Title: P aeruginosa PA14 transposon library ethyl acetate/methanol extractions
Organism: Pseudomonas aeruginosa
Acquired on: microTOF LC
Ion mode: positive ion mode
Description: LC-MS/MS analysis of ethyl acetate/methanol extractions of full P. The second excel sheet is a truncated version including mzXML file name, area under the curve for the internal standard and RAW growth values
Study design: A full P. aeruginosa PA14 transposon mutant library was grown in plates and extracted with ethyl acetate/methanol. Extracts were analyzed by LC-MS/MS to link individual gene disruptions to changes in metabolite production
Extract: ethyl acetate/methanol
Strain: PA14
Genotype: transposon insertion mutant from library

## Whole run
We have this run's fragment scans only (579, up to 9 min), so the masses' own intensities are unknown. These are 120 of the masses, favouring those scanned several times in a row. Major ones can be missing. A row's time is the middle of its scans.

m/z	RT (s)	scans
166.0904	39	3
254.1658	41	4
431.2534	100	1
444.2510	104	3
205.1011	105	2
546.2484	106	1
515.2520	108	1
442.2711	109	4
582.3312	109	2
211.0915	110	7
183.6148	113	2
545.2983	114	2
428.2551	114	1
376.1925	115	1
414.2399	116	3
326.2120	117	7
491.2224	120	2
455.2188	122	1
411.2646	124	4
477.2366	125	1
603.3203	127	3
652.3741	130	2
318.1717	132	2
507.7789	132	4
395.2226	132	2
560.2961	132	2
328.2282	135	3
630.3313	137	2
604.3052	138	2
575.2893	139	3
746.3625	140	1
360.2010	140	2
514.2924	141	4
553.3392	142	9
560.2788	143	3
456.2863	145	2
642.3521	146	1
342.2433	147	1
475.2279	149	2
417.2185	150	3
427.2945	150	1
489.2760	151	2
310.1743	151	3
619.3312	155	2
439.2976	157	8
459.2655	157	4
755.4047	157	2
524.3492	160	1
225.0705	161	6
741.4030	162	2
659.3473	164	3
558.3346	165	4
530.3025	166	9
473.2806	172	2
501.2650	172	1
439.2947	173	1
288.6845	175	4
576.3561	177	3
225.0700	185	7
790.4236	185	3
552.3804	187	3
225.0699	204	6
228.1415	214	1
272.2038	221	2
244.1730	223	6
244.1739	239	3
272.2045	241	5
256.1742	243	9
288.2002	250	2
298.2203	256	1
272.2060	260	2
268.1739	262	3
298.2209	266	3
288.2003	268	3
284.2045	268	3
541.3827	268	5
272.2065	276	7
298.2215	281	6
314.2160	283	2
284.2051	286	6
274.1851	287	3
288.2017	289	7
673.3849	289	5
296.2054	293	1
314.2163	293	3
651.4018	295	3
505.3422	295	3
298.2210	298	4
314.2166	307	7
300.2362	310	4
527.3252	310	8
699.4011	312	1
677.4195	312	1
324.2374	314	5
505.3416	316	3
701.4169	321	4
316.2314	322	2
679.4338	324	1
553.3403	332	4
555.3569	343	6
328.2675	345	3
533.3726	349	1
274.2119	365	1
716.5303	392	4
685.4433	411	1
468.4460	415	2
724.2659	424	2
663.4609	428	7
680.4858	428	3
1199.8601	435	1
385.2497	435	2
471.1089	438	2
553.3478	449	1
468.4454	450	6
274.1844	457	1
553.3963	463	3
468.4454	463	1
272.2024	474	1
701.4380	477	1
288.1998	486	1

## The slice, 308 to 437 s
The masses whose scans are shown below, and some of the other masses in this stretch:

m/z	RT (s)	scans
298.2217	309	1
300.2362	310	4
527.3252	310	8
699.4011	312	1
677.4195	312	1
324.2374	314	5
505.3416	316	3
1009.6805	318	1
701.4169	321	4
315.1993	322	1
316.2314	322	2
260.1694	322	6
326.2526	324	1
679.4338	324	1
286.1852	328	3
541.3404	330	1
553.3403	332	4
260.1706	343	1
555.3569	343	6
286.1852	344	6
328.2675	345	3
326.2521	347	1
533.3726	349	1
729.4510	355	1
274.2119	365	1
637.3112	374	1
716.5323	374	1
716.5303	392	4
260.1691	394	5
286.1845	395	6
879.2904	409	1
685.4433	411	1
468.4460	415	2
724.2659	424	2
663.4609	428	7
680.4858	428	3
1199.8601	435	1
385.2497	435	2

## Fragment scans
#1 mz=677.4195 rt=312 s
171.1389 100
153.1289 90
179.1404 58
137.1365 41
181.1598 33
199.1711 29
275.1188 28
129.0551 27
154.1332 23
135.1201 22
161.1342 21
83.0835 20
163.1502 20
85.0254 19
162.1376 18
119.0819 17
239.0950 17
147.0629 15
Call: Tentative composition C34H61O13+. A better scan would help confirm this. Some main peaks are unassigned, so the spectrum may be mixed.

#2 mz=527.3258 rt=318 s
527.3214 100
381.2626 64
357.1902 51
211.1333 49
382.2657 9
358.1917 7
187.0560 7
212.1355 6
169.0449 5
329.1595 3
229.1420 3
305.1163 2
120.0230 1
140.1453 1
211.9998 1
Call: Likely Rha-C10-C10, CCCCCCCC(CC(=O)O)OC(=O)CC(CCCCCCC)OC1OC(C)C(O)C(O)C1O or a close isomer (C26H48O9, [M+Na]+). (p = 0.81). Class: Fatty Acyls.
Assigned peaks:
211.1333 C12H19O3+
527.3214 precursor

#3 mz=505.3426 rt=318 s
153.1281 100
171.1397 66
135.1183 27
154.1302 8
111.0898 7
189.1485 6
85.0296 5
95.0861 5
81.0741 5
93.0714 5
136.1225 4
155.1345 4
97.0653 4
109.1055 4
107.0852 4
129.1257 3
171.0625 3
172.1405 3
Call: Likely Rha-C10-C10, CCCCCCCC(CC(=O)O)OC(=O)CC(CCCCCCC)OC1OC(C)C(O)C(O)C1O or a close isomer (C26H48O9, [M+H]+). (p = 0.78). Class: Fatty Acyls.
Assigned peaks:
85.0296 C4H5O2+
93.0714 C7H9+
95.0861 C7H11+
97.0653 C6H9O+
135.1183 C10H15+
153.1281 C10H17O+
171.1397 C10H19O2+
189.1485 C10H21O3+

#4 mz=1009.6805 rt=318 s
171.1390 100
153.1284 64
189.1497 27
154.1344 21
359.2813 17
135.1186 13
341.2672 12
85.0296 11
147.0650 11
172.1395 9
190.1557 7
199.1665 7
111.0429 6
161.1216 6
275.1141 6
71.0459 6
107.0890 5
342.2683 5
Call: Elutes with scan 3, and the two masses fit one molecule, C26H48O9, as [M+H]+ there and [2M+H]+ here. [2M+H]+ of C26H48O9; a weak lead is Rha-C10-C10, CCCCCCCC(CC(=O)O)OC(=O)CC(CCCCCCC)OC1OC(C)C(O)C(O)C1O or something close to it. This ion alone may not settle the call. (p = 0.66).
Assigned peaks:
85.0296 C4H5O2+
111.0429 C6H7O2+
135.1186 C10H15+
147.0650 C6H11O4+
153.1284 C10H17O+
171.1390 C10H19O2+
189.1497 C10H21O3+
275.1141 C12H19O7+
341.2672 C20H37O4+
359.2813 C20H39O5+

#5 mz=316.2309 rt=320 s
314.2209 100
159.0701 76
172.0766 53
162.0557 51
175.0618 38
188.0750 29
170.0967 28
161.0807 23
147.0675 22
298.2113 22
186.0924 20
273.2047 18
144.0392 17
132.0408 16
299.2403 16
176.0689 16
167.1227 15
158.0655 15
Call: Tentative composition C20H30NO2+. A better scan would help confirm this.

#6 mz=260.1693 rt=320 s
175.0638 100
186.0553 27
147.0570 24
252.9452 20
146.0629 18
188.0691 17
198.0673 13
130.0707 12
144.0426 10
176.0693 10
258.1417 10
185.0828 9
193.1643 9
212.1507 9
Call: Probably not a sample metabolite as such: calcium adduct ion, CaC15H26N+. A better scan would help confirm this. (p = 0.66)

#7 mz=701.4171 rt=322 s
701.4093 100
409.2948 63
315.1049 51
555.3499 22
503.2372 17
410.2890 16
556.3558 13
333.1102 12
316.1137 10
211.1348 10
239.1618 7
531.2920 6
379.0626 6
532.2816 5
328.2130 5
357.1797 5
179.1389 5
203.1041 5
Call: Ion C34H62NaO13+, likely [M+Na]+ of C34H62O13; structure open. (p = 0.93). Class: Fatty Acyls.
Assigned peaks:
179.1389 C10H20NaO+
203.1041 C11H16NaO2+
211.1348 C12H19O3+
555.3499 C28H52NaO9+
701.4093 precursor

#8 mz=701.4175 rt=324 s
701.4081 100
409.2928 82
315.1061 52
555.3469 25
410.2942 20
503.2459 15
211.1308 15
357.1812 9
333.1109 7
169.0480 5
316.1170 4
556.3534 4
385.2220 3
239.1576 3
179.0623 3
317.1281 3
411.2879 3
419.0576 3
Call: [M+Na]+ of C34H62O13; a weak lead is CCCCCCCCCC(CC(=O)O)OC(=O)CC(CCCCCCC)OC1OC(C)C(O)C(O)C1OC1OC(C)C(O)C(O)C1O or something close to it. (p = 0.52). Class: Fatty Acyls.
Structure candidates for C34H62O13 [M+Na]+, most likely first:
38% CCCCCCCCCC(CC(=O)O)OC(=O)CC(CCCCCCC)OC1OC(C)C(O)C(O)C1OC1OC(C)C(O)C(O)C1O
62% not listed
Assigned peaks:
555.3469 C28H52NaO9+
701.4081 precursor

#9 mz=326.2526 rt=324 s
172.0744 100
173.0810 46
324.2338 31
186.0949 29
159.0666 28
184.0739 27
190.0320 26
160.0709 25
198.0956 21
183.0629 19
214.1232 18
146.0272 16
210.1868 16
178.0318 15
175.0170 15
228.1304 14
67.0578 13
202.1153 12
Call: Ion C22H32NO+, likely [M+H]+ of C22H31NO; structure open.

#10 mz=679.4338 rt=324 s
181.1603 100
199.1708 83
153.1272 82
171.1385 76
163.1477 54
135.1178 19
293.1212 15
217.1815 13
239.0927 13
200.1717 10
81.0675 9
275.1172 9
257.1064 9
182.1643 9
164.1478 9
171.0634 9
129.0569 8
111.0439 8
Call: Comes out with scan 8, and together they fit one molecule, C34H62O13, as [M+Na]+ there and [M+H]+ here. Without that clue: [M+H]+ of C34H62O13; a weak lead is CCCCCCCCCC(CC(=O)OC(CCCCCCC)CC(=O)O)OC1OC(C)C(O)C(O)C1OC1OC(C)C(O)C(O)C1O or something close to it. (p = 0.52). Class: Fatty Acyls.
Structure candidates for C34H62O13 [M+H]+, most likely first:
18% CCCCCCCCCC(CC(=O)OC(CCCCCCC)CC(=O)O)OC1OC(C)C(O)C(O)C1OC1OC(C)C(O)C(O)C1O
14% CCCCCCCCCC(CC(=O)O)OC(=O)CC(CCCCCCC)OC1OC(C)C(O)C(O)C1OC1OC(C)C(O)C(O)C1O
68% not listed
Assigned peaks:
111.0439 C6H7O2+
135.1178 C10H15+
153.1272 C10H17O+
163.1477 C12H19+
171.0634 C8H11O4+
171.1385 C10H19O2+
181.1603 C12H21O+
199.1708 C12H23O2+
217.1815 C12H25O3+
239.0927 C12H15O5+
293.1212 C12H21O8+

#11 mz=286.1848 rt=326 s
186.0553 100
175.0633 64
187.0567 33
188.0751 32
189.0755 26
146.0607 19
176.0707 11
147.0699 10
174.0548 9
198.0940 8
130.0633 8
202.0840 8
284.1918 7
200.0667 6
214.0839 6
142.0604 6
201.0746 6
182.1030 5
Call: Probably not a sample metabolite as such: calcium adduct ion, CaC17H28N+. (p = 0.81)

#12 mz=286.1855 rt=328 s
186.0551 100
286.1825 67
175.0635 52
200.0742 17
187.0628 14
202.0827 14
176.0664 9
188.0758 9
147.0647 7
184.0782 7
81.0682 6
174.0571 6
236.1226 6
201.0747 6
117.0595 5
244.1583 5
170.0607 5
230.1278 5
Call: Probably not a sample metabolite as such: calcium adduct ion, CaC15H29NNa+. (p = 0.79)

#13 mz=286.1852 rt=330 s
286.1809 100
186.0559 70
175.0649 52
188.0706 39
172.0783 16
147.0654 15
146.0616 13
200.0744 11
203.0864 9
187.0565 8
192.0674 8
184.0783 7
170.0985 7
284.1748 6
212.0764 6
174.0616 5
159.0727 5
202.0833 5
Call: Probably not a sample metabolite as such: calcium adduct ion, CaC17H28N+. (p = 0.60)

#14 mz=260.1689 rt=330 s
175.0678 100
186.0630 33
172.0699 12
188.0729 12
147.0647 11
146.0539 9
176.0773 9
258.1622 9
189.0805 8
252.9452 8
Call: Probably not a sample metabolite as such: calcium adduct ion, CaC15H26N+. A better scan would help confirm this. (p = 0.70)

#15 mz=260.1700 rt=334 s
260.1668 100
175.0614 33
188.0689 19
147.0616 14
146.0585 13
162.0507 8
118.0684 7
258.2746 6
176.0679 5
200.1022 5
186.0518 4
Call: Probably not a sample metabolite as such: calcium adduct ion, CaC15H26N+. A better scan would help confirm this. (p = 0.72)

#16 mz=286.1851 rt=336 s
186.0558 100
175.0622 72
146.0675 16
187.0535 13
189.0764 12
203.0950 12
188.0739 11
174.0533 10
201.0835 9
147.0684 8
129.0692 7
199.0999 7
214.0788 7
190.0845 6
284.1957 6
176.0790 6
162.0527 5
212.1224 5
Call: Probably not a sample metabolite as such: calcium adduct ion, CaC15H29NNa+. A better scan would help confirm this. (p = 0.75)

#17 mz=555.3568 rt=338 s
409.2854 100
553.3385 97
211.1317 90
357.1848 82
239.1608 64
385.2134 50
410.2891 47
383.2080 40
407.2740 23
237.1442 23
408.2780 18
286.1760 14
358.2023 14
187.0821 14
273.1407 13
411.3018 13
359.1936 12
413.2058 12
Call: Ion formula C28H52NaO9+; adduct and structure open. A better scan would help confirm this. (p = 0.92).
Assigned peaks:
237.1442 C12H22NaO3+
239.1608 C12H24NaO3+
357.1848 C16H30NaO7+
383.2080 C18H32NaO7+
407.2740 C22H40NaO5+

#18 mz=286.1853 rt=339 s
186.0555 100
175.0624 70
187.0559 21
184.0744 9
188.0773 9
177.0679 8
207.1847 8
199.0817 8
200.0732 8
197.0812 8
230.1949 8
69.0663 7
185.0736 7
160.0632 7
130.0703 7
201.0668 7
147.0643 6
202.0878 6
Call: Probably not a sample metabolite as such: calcium adduct ion, CaC15H29NNa+. A better scan would help confirm this. (p = 0.77)

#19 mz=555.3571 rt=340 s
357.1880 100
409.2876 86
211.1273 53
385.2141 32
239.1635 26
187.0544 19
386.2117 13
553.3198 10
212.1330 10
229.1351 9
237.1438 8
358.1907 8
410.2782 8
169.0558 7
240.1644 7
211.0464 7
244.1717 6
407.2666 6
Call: [M+Na]+ of C28H52O9; a weak lead is CCCCCCCCCC(CC(=O)O)OC(=O)CC(CCCCCCC)OC1OC(C)C(O)C(O)C1O or something close to it. (p = 0.51). Class: Fatty Acyls.
Structure candidates for C28H52O9 [M+Na]+, most likely first:
41% CCCCCCCCCC(CC(=O)O)OC(=O)CC(CCCCCCC)OC1OC(C)C(O)C(O)C1O
14% CCCCCCCCCC(CC(=O)OC(CCCCCCC)CC(=O)O)OC1OC(C)C(O)C(O)C1O
45% not listed
Assigned peaks:
211.0464 C6H11O8+
237.1438 C12H22NaO3+
407.2666 C20H39O8+
409.2876 C22H42NaO5+

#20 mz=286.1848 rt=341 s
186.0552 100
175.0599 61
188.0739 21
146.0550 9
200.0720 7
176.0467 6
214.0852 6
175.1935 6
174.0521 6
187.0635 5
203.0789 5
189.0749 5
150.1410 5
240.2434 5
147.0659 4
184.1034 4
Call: Probably not a sample metabolite as such: calcium adduct ion, CaC15H29NNa+. (p = 0.79)

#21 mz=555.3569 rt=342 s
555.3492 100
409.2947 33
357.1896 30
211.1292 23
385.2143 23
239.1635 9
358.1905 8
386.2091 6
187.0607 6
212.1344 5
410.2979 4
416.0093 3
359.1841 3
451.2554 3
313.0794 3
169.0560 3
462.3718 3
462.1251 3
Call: [M+Na]+ of C28H52O9; a weak lead is CCCCCCCCCC(CC(=O)O)OC(=O)CC(CCCCCCC)OC1OC(C)C(O)C(O)C1O or something close to it. (p = 0.51). Class: Fatty Acyls.
Structure candidates for C28H52O9 [M+Na]+, most likely first:
41% CCCCCCCCCC(CC(=O)O)OC(=O)CC(CCCCCCC)OC1OC(C)C(O)C(O)C1O
14% CCCCCCCCCC(CC(=O)OC(CCCCCCC)CC(=O)O)OC1OC(C)C(O)C(O)C1O
45% not listed
Assigned peaks:
187.0607 C8H11O5+
211.1292 C10H20NaO3+
555.3492 precursor

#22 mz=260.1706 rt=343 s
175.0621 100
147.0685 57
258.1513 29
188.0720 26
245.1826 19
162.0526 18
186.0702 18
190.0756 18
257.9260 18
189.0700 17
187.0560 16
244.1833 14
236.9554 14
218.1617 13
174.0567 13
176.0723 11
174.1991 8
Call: Probably not a sample metabolite as such: calcium adduct ion, CaC15H26N+. A better scan would help confirm this. (p = 0.65)

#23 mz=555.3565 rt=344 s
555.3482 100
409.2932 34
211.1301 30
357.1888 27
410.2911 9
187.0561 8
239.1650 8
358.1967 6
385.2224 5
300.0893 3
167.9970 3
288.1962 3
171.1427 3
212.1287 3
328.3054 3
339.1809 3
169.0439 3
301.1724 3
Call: [M+Na]+ of C28H52O9; a weak lead is CCCCCCCCCC(CC(=O)O)OC(=O)CC(CCCCCCC)OC1OC(C)C(O)C(O)C1O or something close to it. (p = 0.52). Class: Fatty Acyls.
Structure candidates for C28H52O9 [M+Na]+, most likely first:
40% CCCCCCCCCC(CC(=O)O)OC(=O)CC(CCCCCCC)OC1OC(C)C(O)C(O)C1O
15% CCCCCCCCCC(CC(=O)OC(CCCCCCC)CC(=O)O)OC1OC(C)C(O)C(O)C1O
45% not listed
Assigned peaks:
211.1301 C10H20NaO3+
239.1650 C14H23O3+
339.1809 C16H28NaO6+
409.2932 C22H42NaO5+
555.3482 precursor

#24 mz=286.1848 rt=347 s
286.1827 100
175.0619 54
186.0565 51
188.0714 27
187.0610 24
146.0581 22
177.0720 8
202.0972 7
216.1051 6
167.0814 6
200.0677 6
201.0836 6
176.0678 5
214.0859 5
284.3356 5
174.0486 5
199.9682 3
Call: Probably not a sample metabolite as such: calcium adduct ion, CaC15H29NNa+. (p = 0.79)

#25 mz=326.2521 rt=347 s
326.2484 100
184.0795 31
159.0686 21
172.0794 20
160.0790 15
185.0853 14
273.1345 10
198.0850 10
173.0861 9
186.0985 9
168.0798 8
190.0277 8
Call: Tentative composition C22H32NO+. A better scan would help confirm this.

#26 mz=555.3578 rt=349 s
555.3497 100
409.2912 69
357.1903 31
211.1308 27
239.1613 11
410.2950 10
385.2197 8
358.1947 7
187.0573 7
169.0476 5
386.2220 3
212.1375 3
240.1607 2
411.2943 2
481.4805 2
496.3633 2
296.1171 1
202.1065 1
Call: [M+Na]+ of C28H52O9; a weak lead is CCCCCCCCCC(CC(=O)O)OC(=O)CC(CCCCCCC)OC1OC(C)C(O)C(O)C1O or something close to it. (p = 0.52). Class: Fatty Acyls.
Structure candidates for C28H52O9 [M+Na]+, most likely first:
40% CCCCCCCCCC(CC(=O)O)OC(=O)CC(CCCCCCC)OC1OC(C)C(O)C(O)C1O
15% CCCCCCCCCC(CC(=O)OC(CCCCCCC)CC(=O)O)OC1OC(C)C(O)C(O)C1O
45% not listed
Assigned peaks:
187.0573 C6H12NaO5+
409.2912 C22H42NaO5+
555.3497 precursor

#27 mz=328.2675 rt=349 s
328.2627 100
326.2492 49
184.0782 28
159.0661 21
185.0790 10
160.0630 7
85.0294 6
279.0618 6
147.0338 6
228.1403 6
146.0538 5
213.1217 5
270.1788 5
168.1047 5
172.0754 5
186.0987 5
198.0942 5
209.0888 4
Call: Tentative composition C22H34NO+. A better scan would help confirm this.

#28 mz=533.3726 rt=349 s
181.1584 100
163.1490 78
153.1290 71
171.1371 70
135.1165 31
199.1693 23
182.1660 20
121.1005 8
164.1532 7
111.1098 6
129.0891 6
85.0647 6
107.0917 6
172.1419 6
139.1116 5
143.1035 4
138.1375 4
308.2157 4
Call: [M+H]+ of C28H52O9; a weak lead is CCCCCCCCCC(CC(=O)OC(CCCCCCC)CC(=O)O)OC1OC(C)C(O)C(O)C1O or something close to it. (p = 0.52). Class: Fatty Acyls.
Structure candidates for C28H52O9 [M+H]+, most likely first:
26% CCCCCCCCCC(CC(=O)OC(CCCCCCC)CC(=O)O)OC1OC(C)C(O)C(O)C1O
18% CCCCCCCCCC(CC(=O)O)OC(=O)CC(CCCCCCC)OC1OC(C)C(O)C(O)C1O
56% not listed
Assigned peaks:
85.0647 C5H9O+
121.1005 C9H13+
129.0891 C7H13O2+
135.1165 C10H15+
139.1116 C9H15O+
153.1290 C10H17O+
163.1490 C12H19+
171.1371 C10H19O2+
181.1584 C12H21O+
199.1693 C12H23O2+

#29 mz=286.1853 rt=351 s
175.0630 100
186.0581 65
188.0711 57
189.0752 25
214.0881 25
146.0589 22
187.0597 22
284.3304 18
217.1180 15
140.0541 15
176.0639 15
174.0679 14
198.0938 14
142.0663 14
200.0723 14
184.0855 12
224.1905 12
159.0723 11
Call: Probably not a sample metabolite as such: calcium adduct ion, CaC17H28N+. (p = 0.60)

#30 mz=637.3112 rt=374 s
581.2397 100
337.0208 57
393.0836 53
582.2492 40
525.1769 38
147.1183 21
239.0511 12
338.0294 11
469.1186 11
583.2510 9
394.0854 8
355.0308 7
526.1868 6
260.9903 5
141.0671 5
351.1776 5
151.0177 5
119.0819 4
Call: Tentative composition C33H51O8P2+. (p = 0.58).
Structure candidates for C33H50O8P2 [M+H]+, most likely first:
47% CC(C)(C)c1ccc(OP2(=O)OCC3(CO2)COP(=O)(Oc2ccc(C(C)(C)C)cc2C(C)(C)C)OC3)c(C(C)(C)C)c1
53% not listed
Assigned peaks:
141.0671 C4H14O3P+
147.1183 C11H15+
260.9903 C5H11O8P2+
393.0836 C15H23O8P2+
469.1186 C21H27O8P2+
525.1769 C25H35O8P2+
581.2397 C29H43O8P2+ loss of C4H8

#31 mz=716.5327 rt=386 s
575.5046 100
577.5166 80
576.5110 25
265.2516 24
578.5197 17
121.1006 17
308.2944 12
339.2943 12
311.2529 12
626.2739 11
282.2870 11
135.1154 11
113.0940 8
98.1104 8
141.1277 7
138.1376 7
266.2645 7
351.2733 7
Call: Tentative composition C39H75NO8P+. A better scan would help confirm this. (p = 0.84).
Assigned peaks:
121.1006 C9H13+
135.1154 C10H15+
141.1277 C9H17O+
265.2516 C18H33O+
308.2944 C20H38NO+
575.5046 C37H67O4+
576.5110 C33H71NO4P+

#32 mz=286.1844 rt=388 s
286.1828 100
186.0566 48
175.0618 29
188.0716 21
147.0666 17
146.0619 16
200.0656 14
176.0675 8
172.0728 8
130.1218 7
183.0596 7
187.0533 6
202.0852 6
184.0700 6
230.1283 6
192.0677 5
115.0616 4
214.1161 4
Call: Probably not a sample metabolite as such: calcium adduct ion, CaC15H29NNa+. A better scan would help confirm this. (p = 0.71)

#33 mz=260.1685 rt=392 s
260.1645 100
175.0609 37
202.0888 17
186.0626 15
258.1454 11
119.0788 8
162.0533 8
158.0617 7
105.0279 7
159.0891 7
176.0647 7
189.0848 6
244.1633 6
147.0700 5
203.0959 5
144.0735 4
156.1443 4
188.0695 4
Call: Probably not a sample metabolite as such: calcium adduct ion, CaC15H26N+. A better scan would help confirm this. (p = 0.66)

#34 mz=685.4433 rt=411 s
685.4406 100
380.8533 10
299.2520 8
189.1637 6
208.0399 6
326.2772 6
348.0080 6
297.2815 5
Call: Tentative composition C42H63NaO4P+. This ion alone may not settle the call.

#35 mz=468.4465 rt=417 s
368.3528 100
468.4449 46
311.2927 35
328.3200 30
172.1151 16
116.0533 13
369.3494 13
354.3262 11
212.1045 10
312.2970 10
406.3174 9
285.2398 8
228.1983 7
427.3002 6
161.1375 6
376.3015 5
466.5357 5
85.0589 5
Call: [M+H]+ of C29H57NO3; a weak lead is CCCCCCCCCCCCCCCCCC(=O)OCCN1C(C)(C)CC(O)CC1(C)C or something close to it. (p = 0.60).
Assigned peaks:
228.1983 C13H26NO2+
285.2398 C17H33O3+
311.2927 C20H39O2+
328.3200 C20H42NO2+
368.3528 C23H46NO2+
369.3494 C27H45+
468.4449 precursor

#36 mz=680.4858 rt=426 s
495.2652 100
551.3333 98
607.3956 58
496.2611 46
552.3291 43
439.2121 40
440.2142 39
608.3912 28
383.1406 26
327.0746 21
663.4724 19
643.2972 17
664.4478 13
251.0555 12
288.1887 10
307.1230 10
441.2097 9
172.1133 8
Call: Tentative composition C42H67NO4P+. (p = 0.85). Class: Organic phosphoric acids and derivatives.
Assigned peaks:
172.1133 C12H14N+
327.0746 C18H16O4P+
383.1406 C22H24O4P+
495.2652 C30H40O4P+
496.2611 C29H39NO4P+
551.3333 C34H48O4P+
552.3291 C33H47NO4P+
607.3956 C38H56O4P+ loss of C4H11N
608.3912 C37H55NO4P+ loss of C5H12
664.4478 C41H63NO4P+ loss of CH4

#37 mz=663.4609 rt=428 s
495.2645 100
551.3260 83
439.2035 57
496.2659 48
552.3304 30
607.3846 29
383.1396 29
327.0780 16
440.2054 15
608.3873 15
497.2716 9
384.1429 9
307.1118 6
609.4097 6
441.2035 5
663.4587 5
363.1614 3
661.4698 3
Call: Likely Tris(2,4-di-tert-butylphenyl)phosphate, CC(C)(C)c1ccc(OP(=O)(Oc2ccc(C(C)(C)C)cc2C(C)(C)C)Oc2ccc(C(C)(C)C)cc2C(C)(C)C)c(C(C)(C)C)c1 (C42H63O4P, [M+H]+). (p = 0.83). Class: Organic phosphoric acids and derivatives.
Structure candidates for C42H63O4P [M+H]+, most likely first:
83% Tris(2,4-di-tert-butylphenyl)phosphate, CC(C)(C)c1ccc(OP(=O)(Oc2ccc(C(C)(C)C)cc2C(C)(C)C)Oc2ccc(C(C)(C)C)cc2C(C)(C)C)c(C(C)(C)C)c1
17% not listed
Assigned peaks:
383.1396 C22H24O4P+
439.2035 C26H32O4P+
495.2645 C30H40O4P+
551.3260 C34H48O4P+
607.3846 C38H56O4P+ loss of C4H8
609.4097 C38H58O4P+ loss of C4H6
663.4587 precursor

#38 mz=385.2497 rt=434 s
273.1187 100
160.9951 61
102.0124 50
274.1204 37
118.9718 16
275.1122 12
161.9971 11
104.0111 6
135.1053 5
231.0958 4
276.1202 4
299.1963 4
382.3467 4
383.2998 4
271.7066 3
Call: Ion C19H37N4S2+, likely [M+H]+ of C19H36N4S2; structure open. (p = 0.71).
Structure candidates for C19H36N4S2 [M+H]+, most likely first:
10% 6-(dioctylamino)-1H-1,3,5-triazine-2,4-dithione, CCCCCCCCN(CCCCCCCC)c1nc(=S)[nH]c(=S)[nH]1
6% 6-[bis(2-ethylhexyl)amino]-1H-1,3,5-triazine-2,4-dithione, CCCCC(CC)CN(CC(CC)CCCC)c1nc(=S)[nH]c(=S)[nH]1
84% not listed
Assigned peaks:
118.9718 C2H3N2S2+
231.0958 C10H19N2S2+
273.1187 C11H21N4S2+

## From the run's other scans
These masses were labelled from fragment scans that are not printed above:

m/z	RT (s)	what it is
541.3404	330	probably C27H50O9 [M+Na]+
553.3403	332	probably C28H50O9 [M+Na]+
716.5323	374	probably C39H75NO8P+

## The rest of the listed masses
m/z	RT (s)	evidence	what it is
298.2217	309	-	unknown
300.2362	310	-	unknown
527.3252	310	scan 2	likely Rha-C10-C10 or an isomer, C26H48O9 [M+Na]+
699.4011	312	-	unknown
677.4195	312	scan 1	tentatively C34H61O13+ (the spectrum may be mixed)
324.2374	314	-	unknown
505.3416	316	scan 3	likely Rha-C10-C10 or an isomer, C26H48O9 [M+H]+
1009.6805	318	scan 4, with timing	probably [2M+H]+ of the molecule that gives 505.3416 (likely Rha-C10-C10 or an isomer)
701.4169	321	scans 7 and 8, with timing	tentatively CCCCCCCCCC(CC(=O)O)OC(=O)CC(CCCCCCC)OC1OC(C)C(O)C(O)C1OC1OC(C)C(O)C(O)C1O or an isomer, C34H62O13 [M+Na]+, though it may just be [M+Na]+ of the molecule that gives 679.4338 (C34H62O13)
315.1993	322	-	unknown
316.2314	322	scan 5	tentatively C20H30NO2+
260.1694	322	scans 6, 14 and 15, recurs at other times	probably a calcium adduct ion (perhaps background, or a peak's tail)
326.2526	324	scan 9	probably C22H31NO [M+H]+
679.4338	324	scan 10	tentatively CCCCCCCCCC(CC(=O)OC(CCCCCCC)CC(=O)O)OC1OC(C)C(O)C(O)C1OC1OC(C)C(O)C(O)C1O or an isomer, C34H62O13 [M+H]+
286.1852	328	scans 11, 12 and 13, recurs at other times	probably a calcium adduct ion (perhaps background, or a peak's tail)
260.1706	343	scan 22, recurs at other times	probably a calcium adduct ion (perhaps background, or a peak's tail)
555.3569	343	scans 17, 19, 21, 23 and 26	tentatively CCCCCCCCCC(CC(=O)O)OC(=O)CC(CCCCCCC)OC1OC(C)C(O)C(O)C1O or an isomer, C28H52O9 [M+Na]+
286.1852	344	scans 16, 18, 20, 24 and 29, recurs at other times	probably a calcium adduct ion (perhaps background, or a peak's tail)
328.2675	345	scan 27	tentatively C22H34NO+
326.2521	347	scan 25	tentatively C22H32NO+
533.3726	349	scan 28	tentatively CCCCCCCCCC(CC(=O)OC(CCCCCCC)CC(=O)O)OC1OC(C)C(O)C(O)C1O or an isomer, C28H52O9 [M+H]+
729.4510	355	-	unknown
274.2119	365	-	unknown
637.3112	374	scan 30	tentatively C33H51O8P2+
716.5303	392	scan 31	tentatively C39H75NO8P+
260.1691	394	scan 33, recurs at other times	probably a calcium adduct ion (perhaps background, or a peak's tail)
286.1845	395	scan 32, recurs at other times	probably a calcium adduct ion (perhaps background, or a peak's tail)
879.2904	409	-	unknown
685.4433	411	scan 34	tentatively C42H63NaO4P+
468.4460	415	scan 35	tentatively CCCCCCCCCCCCCCCCCC(=O)OCCN1C(C)(C)CC(O)CC1(C)C or an isomer, C29H57NO3 [M+H]+, usually a lab contaminant
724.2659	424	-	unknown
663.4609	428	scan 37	likely Tris(2,4-di-tert-butylphenyl)phosphate, C42H63O4P [M+H]+, usually a lab contaminant
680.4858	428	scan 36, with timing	probably [M+NH4]+ of the molecule that gives 663.4609 (likely Tris(2,4-di-tert-butylphenyl)phosphate), usually a lab contaminant
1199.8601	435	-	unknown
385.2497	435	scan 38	probably C19H36N4S2 [M+H]+

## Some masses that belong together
- At 316 s, 2 masses probably come from one molecule, likely Rha-C10-C10 or an isomer (C26H48O9): 505.3416 [M+H]+ and 1009.6805 [2M+H]+.
- At 428 s, 2 masses probably come from one molecule, likely Tris(2,4-di-tert-butylphenyl)phosphate (C42H63O4P), usually a lab contaminant: 663.4609 [M+H]+ and 680.4858 [M+NH4]+.